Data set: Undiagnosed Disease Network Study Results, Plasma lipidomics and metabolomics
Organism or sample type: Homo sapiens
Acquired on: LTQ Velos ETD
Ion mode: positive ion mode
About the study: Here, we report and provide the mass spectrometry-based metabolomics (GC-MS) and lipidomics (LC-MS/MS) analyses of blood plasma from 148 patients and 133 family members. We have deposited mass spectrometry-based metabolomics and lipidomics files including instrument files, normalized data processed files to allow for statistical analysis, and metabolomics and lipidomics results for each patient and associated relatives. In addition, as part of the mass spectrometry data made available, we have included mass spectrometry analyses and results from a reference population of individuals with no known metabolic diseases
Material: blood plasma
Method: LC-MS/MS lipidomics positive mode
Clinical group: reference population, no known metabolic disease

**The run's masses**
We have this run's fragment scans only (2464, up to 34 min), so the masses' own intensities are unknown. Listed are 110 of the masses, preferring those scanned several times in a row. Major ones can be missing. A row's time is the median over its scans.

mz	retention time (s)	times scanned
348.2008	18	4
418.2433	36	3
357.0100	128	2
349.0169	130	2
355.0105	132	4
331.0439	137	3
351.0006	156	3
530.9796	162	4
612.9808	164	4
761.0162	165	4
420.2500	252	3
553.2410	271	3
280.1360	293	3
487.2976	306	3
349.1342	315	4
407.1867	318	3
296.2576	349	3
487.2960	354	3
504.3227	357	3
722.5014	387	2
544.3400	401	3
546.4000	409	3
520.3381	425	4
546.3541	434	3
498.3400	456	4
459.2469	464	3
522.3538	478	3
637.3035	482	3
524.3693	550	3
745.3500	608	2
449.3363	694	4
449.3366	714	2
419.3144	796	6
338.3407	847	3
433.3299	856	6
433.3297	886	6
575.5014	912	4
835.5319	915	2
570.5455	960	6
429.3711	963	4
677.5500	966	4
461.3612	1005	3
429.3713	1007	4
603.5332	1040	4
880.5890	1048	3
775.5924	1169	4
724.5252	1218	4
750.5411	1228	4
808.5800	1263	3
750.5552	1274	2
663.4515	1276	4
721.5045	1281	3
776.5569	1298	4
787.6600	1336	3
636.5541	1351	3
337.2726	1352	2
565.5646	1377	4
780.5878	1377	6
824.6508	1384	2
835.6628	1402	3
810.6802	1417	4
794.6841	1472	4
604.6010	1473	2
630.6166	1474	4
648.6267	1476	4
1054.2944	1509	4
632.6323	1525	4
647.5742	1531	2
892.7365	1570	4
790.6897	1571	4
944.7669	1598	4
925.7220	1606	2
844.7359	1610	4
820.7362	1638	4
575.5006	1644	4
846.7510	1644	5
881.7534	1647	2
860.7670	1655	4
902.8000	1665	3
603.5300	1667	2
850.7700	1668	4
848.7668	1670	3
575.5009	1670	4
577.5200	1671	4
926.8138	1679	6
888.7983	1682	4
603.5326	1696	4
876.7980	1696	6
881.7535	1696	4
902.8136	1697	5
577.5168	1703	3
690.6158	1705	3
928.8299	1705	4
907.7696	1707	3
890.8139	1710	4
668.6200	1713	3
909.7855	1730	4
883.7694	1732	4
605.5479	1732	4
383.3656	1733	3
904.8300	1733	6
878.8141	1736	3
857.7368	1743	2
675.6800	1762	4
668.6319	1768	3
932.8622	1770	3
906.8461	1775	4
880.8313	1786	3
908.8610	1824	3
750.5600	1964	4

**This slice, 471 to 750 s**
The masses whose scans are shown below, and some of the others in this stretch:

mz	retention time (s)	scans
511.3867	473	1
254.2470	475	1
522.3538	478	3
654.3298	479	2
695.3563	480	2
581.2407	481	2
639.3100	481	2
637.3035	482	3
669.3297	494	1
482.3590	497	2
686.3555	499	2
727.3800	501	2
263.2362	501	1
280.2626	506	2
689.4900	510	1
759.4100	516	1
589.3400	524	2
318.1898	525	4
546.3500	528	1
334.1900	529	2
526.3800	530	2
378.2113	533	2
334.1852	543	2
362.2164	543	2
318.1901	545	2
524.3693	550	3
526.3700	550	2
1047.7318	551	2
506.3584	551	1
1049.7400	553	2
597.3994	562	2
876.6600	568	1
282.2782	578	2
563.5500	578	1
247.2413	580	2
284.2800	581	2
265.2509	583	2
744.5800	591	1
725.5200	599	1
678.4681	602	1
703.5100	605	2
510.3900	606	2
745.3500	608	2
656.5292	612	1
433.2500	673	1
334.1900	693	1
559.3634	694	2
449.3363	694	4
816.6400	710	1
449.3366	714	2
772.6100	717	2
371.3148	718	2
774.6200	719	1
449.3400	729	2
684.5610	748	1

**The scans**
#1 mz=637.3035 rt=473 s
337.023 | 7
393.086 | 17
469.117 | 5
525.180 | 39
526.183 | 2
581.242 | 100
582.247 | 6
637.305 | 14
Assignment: Tentative composition C33H51O8P2+. Another ion of the same compound would help confirm this.
Peaks: 337.023 = C11H15O8P2+ | 393.086 = C15H23O8P2+ | 469.117 = C21H27O8P2+ | 525.180 = C25H35O8P2+ | 581.242 = C29H43O8P2+ (C4H8 lost) | 637.305 = C33H51O8P2+ (precursor)

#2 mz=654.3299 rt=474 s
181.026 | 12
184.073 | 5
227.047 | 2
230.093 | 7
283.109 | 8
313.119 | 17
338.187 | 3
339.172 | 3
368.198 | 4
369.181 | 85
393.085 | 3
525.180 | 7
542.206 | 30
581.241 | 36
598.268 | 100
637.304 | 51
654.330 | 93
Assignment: Tentative composition C33H54NO8P2+. A better scan would help confirm this.
Peaks: 181.026 = C5H10O5P+ | 184.073 = C5H15NO4P+ | 230.093 = C10H17NO3P+ | 283.109 = C14H20O4P+ | 313.119 = C15H22O5P+ | 368.198 = C19H31NO4P+ | 369.181 = C19H30O5P+ | 525.180 = C25H35O8P2+ | 542.206 = C25H38NO8P2+ | 581.241 = C29H43O8P2+ (C4H11N lost) | 598.268 = C29H46NO8P2+ (C4H8 lost) | 637.304 = C33H51O8P2+ (NH3 lost) | 654.330 = C33H54NO8P2+ (precursor)

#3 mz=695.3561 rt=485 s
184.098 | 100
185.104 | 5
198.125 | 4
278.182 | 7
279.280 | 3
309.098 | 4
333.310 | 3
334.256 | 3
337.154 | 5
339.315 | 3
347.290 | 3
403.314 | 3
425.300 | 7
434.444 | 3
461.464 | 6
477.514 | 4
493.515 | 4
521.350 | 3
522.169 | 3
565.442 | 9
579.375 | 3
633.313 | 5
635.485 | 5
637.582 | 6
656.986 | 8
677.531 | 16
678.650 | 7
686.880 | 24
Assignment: Tentative composition C35H57N2O8P2+. Another ion of the same compound would help confirm this.

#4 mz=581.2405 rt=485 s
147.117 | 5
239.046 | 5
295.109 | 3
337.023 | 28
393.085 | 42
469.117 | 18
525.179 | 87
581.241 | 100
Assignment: Tentative formulas, best first: C29H43O8P2+ 0.27. Losses from the precursor: C4H8 to 525.179. Low-mass fragments fit 147.117 C11H15+.

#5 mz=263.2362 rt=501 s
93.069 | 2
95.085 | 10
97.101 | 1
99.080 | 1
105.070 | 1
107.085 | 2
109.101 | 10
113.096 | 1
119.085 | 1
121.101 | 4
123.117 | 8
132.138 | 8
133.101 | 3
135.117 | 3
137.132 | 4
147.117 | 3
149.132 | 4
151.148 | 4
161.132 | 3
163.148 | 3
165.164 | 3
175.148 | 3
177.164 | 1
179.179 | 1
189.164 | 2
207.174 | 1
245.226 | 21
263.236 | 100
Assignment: Ion formula C18H31O+; adduct and structure open. Likely class: Fatty Acyls.
Peaks: 93.069 = C7H9+ | 95.085 = C7H11+ | 97.101 = C7H13+ | 99.080 = C6H11O+ | 105.070 = C8H9+ | 107.085 = C8H11+ | 109.101 = C8H13+ | 113.096 = C7H13O+ | 119.085 = C9H11+ | 121.101 = C9H13+ | 123.117 = C9H15+ | 133.101 = C10H13+ | 135.117 = C10H15+ | 137.132 = C10H17+ | 147.117 = C11H15+ | 149.132 = C11H17+ | 151.148 = C11H19+ | 161.132 = C12H17+ | 163.148 = C12H19+ | 165.164 = C12H21+ (C6H10O lost) | 175.148 = C13H19+ (C5H12O lost) | 177.164 = C13H21+ (C5H10O lost) | 179.179 = C13H23+ (C5H8O lost) | 189.164 = C14H21+ (C4H10O lost) | 245.226 = C18H29+ (H2O lost) | 263.236 = C18H31O+ (precursor)

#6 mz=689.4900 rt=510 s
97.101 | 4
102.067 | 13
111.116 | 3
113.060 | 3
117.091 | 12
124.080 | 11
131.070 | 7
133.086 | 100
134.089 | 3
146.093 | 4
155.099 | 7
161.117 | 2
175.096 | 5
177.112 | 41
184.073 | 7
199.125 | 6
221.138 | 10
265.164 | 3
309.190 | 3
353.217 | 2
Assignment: Low-mass fragments fit 133.086 C6H13O3+, 131.070 C6H11O3+, 117.091 C6H13O2+. Commonly read as 133.086 (polyethylene glycol unit), though other structures fit.

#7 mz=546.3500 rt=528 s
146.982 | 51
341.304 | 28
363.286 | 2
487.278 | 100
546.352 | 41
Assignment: Probably LPC 18:0, C26H54NO7P, as [M+Na]+.
Peaks: 146.982 = C2H5NaO4P+ | 341.304 = C21H41O3+ | 487.278 = C23H45NaO7P+ (C3H9N lost) | 546.352 = C26H54NNaO7P+ (precursor)

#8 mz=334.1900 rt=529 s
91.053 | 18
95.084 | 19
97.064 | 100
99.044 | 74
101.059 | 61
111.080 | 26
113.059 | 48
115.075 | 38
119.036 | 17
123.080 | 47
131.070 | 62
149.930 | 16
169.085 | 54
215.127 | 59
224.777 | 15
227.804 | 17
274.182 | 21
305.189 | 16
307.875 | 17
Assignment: Low-mass fragments fit 131.070 C6H11O3+, 123.080 C8H11O+, 115.075 C6H11O2+, 113.059 C6H9O2+, 111.080 C7H11O+, 99.044 C5H7O2+, 97.064 C6H9O+.

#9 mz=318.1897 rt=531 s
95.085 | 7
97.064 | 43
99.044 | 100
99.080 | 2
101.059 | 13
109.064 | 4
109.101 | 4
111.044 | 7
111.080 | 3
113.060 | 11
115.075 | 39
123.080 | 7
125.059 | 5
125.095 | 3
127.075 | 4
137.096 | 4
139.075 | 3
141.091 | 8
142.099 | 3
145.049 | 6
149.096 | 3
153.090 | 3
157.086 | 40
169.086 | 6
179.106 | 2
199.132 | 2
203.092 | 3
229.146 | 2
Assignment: Likely formula C15H24O6 ([M+NH4]+, ion C15H28NO6+).
Peaks: 95.085 = C7H11+ | 97.064 = C6H9O+ | 99.044 = C5H7O2+ | 101.059 = C5H9O2+ | 109.101 = C8H13+ | 111.044 = C6H7O2+ | 113.060 = C6H9O2+ | 115.075 = C6H11O2+ | 123.080 = C8H11O+ | 125.059 = C7H9O2+ | 141.091 = C8H13O2+ | 145.049 = C6H9O4+ | 157.086 = C8H13O3+ | 169.086 = C9H13O3+
Candidates for C15H24O6 [M+NH4]+, with the chance of each: 0.11 CC=COC1C(C2COC(C)(C)O2)OC2OC(C)(C)OC21 | 0.89 other

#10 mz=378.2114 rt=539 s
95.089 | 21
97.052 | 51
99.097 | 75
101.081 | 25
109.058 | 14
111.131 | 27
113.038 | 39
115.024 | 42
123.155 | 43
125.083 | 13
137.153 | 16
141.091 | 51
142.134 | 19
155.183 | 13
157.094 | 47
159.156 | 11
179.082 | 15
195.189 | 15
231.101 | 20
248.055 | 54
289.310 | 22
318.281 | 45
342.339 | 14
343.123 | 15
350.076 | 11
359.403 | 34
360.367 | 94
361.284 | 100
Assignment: Low-mass fragments fit 142.134 C7H16N3+, 141.091 C8H13O2+.

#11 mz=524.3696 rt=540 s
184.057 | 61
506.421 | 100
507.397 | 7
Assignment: Ion formula C26H55NO7P+; adduct and structure open. Some main peaks are unassigned, so the spectrum may be mixed.

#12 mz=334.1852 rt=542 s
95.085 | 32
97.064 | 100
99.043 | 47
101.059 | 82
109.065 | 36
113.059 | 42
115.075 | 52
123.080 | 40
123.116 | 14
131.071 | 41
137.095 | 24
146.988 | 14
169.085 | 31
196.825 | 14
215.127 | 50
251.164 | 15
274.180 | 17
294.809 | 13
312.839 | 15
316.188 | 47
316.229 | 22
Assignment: Tentative composition C15H28NO7+. The call may need more than this one scan.
Peaks: 95.085 = C7H11+ | 97.064 = C6H9O+ | 99.043 = C5H7O2+ | 101.059 = C5H9O2+ | 109.065 = C7H9O+ | 113.059 = C6H9O2+ | 115.075 = C6H11O2+ | 123.080 = C8H11O+ | 123.116 = C9H15+ | 131.071 = C6H11O3+ | 137.095 = C9H13O+ | 169.085 = C9H13O3+ | 215.127 = C11H19O4+

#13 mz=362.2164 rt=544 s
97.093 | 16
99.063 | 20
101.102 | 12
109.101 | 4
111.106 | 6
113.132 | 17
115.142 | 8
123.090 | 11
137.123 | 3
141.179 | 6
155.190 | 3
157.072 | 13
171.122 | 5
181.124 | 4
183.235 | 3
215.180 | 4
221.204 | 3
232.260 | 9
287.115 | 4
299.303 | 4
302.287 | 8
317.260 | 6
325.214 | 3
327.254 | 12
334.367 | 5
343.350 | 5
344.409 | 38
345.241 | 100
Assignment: Ion formula C17H32NO7+; adduct and structure open. A better scan would help confirm this.

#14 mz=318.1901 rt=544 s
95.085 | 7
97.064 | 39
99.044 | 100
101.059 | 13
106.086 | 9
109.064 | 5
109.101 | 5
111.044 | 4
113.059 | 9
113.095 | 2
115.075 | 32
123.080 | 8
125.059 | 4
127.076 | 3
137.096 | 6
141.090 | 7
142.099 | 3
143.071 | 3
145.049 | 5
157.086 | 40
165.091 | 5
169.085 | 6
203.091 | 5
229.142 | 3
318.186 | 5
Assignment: Likely formula C15H24O6 ([M+NH4]+, ion C15H28NO6+).
Peaks: 95.085 = C7H11+ | 97.064 = C6H9O+ | 99.044 = C5H7O2+ | 101.059 = C5H9O2+ | 109.064 = C7H9O+ | 109.101 = C8H13+ | 113.059 = C6H9O2+ | 115.075 = C6H11O2+ | 123.080 = C8H11O+ | 125.059 = C7H9O2+ | 137.096 = C9H13O+ | 141.090 = C8H13O2+ | 145.049 = C6H9O4+ | 157.086 = C8H13O3+ | 165.091 = C10H13O2+ | 169.085 = C9H13O3+ | 203.091 = C9H15O5+
Candidates for C15H24O6 [M+NH4]+, with the chance of each: 0.11 CC=COC1C(C2COC(C)(C)O2)OC2OC(C)(C)OC21 | 0.89 other

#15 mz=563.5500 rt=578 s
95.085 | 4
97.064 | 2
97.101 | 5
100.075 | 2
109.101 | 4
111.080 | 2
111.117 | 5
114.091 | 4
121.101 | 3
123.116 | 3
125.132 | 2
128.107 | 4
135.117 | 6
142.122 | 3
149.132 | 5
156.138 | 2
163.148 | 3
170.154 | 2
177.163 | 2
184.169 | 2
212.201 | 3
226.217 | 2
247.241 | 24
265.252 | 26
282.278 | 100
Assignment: Ion formula C36H71N2O2+; adduct and structure open. Likely class: Fatty Acyls.
Peaks: 95.085 = C7H11+ | 97.101 = C7H13+ | 109.101 = C8H13+ | 111.117 = C8H15+ | 128.107 = C7H14NO+ | 135.117 = C10H15+ | 149.132 = C11H17+ | 247.241 = C18H31+ | 265.252 = C18H33O+ | 282.278 = C18H36NO+

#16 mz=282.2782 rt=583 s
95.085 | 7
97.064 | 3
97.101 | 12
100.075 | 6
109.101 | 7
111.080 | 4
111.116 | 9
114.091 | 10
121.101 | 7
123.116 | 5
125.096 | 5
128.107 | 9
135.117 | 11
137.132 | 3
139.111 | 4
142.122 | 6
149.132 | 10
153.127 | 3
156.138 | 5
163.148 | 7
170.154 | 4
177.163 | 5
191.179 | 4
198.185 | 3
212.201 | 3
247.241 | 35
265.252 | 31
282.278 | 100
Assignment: A weak lead: FA 18:1 amide, C18H35NO, [M+H]+.
Peaks: 95.085 = C7H11+ | 97.064 = C6H9O+ | 97.101 = C7H13+ | 100.075 = C5H10NO+ | 109.101 = C8H13+ | 111.080 = C7H11O+ | 111.116 = C8H15+ | 114.091 = C6H12NO+ | 121.101 = C9H13+ | 123.116 = C9H15+ | 125.096 = C8H13O+ | 128.107 = C7H14NO+ | 135.117 = C10H15+ | 137.132 = C10H17+ | 139.111 = C9H15O+ | 142.122 = C8H16NO+ | 149.132 = C11H17+ | 153.127 = C10H17O+ | 156.138 = C9H18NO+ | 170.154 = C10H20NO+ | 198.185 = C12H24NO+ (C6H12 lost) | 212.201 = C13H26NO+ (C5H10 lost) | 247.241 = C18H31+ (H2O + NH3 lost) | 265.252 = C18H33O+ (NH3 lost) | 282.278 = C18H36NO+ (precursor)

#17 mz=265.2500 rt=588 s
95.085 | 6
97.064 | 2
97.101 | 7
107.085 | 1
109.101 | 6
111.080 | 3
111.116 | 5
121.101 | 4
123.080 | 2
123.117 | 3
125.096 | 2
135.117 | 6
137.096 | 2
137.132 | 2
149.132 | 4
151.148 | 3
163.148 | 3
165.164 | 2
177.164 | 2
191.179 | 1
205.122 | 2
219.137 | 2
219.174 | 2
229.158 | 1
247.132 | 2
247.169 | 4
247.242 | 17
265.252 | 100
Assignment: Not annotated.

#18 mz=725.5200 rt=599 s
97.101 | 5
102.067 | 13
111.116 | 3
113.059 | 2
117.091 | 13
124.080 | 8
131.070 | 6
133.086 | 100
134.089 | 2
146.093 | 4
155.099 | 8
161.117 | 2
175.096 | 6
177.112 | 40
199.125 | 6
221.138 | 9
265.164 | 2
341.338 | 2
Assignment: Low-mass fragments fit 133.086 C6H13O3+, 131.070 C6H11O3+, 117.091 C6H13O2+. Commonly read as 133.086 (polyethylene glycol unit), though other structures fit.

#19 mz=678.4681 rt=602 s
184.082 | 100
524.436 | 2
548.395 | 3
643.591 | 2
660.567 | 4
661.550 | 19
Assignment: Tentative formulas, best first: C35H69NO9P+ 0.36.

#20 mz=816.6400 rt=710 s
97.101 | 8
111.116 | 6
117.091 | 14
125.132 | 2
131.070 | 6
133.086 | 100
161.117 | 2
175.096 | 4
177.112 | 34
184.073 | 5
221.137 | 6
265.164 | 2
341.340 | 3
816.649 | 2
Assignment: Likely formula C42H86O13 ([M+NH4]+, ion C42H90NO13+). Likely class: Organooxygen compounds.
Peaks: 97.101 = C7H13+ | 111.116 = C8H15+ | 117.091 = C6H13O2+ | 131.070 = C6H11O3+ | 133.086 = C6H13O3+ | 175.096 = C8H15O4+ | 177.112 = C8H17O4+ | 221.137 = C10H21O5+
Candidates for C42H86O13 [M+NH4]+, with the chance of each: 0.49 CCCCCCCCCCCCCCCCCCOCCOCCOCCOCCOCCOCCOCCOCCOCCOCCOCCOCCO | 0.51 other

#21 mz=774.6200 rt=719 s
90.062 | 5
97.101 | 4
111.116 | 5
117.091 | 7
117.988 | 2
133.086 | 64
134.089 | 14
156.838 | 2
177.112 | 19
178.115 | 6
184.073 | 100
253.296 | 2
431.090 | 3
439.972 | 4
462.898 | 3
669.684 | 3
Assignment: Low-mass fragments fit 133.086 C6H13O3+, 117.091 C6H13O2+. Commonly read as 133.086 (polyethylene glycol unit), though other structures fit.

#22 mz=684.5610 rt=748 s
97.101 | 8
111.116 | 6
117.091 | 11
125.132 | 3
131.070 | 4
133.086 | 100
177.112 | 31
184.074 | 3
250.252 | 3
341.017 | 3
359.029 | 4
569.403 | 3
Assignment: [M+NH4]+ of C36H74O10; a weak lead is CCCCCCCCCCCCCCCCCCOCCOCCOCCOCCOCCOCCOCCOCCOCCO or something close to it. Likely class: Organooxygen compounds.
Peaks: 97.101 = C7H13+ | 111.116 = C8H15+ | 117.091 = C6H13O2+ | 131.070 = C6H11O3+

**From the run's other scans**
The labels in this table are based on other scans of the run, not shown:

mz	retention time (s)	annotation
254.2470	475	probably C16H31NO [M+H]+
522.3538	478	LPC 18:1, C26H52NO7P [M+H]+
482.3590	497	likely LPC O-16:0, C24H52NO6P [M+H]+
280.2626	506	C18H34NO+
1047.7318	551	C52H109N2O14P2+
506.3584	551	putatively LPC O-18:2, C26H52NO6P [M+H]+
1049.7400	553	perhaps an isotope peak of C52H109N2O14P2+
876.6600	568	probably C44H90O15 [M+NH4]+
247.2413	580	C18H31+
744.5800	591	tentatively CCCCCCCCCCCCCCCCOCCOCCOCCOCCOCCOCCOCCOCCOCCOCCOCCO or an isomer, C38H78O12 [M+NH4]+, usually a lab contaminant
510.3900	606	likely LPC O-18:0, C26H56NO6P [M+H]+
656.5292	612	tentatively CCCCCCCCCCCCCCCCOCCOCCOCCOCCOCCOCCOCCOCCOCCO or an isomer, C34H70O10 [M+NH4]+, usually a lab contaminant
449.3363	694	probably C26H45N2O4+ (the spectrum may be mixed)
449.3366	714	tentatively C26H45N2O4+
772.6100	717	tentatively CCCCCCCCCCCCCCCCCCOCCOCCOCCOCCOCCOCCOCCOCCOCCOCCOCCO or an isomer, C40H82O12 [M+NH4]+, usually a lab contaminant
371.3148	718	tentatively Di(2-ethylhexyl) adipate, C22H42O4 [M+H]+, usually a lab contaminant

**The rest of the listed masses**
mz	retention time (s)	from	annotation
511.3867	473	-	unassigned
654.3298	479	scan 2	tentatively C33H54NO8P2+
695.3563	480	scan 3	tentatively C35H57N2O8P2+
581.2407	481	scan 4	unassigned
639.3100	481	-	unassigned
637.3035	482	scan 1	tentatively C33H51O8P2+
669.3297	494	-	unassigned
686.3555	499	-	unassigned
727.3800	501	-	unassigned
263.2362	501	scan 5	C18H31O+
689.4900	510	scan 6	unassigned
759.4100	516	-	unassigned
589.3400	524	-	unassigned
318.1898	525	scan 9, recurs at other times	probably C15H24O6 [M+NH4]+ (perhaps background, or a peak's tail)
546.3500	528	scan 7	likely LPC 18:0, C26H54NO7P [M+Na]+
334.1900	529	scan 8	unassigned
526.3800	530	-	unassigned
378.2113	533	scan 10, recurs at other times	unassigned (perhaps background, or a peak's tail)
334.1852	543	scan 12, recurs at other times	tentatively C15H28NO7+ (perhaps background, or a peak's tail)
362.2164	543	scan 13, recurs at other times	probably C17H32NO7+ (perhaps background, or a peak's tail)
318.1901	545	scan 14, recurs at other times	probably C15H24O6 [M+NH4]+ (perhaps background, or a peak's tail)
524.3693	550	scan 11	probably C26H55NO7P+ (the spectrum may be mixed)
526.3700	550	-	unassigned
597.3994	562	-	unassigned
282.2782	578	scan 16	tentatively FA 18:1 amide, C18H35NO [M+H]+, usually a lab contaminant
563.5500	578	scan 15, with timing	probably [2M+H]+ of the molecule that gives 282.2782 (tentatively FA 18:1 amide), usually a lab contaminant
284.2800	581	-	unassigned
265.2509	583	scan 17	unassigned
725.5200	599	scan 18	unassigned
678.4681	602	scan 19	unassigned
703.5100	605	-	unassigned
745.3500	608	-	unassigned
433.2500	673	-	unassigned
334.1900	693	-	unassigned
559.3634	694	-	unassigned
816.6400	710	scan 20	probably C42H86O13 [M+NH4]+
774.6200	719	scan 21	unassigned
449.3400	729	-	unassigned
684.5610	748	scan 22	tentatively CCCCCCCCCCCCCCCCCCOCCOCCOCCOCCOCCOCCOCCOCCOCCO or an isomer, C36H74O10 [M+NH4]+, usually a lab contaminant

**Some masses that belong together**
- At 578 s, 2 masses probably come from one molecule, tentatively FA 18:1 amide (C18H35NO), usually a lab contaminant: 282.2782 [M+H]+ and 563.5500 [2M+H]+.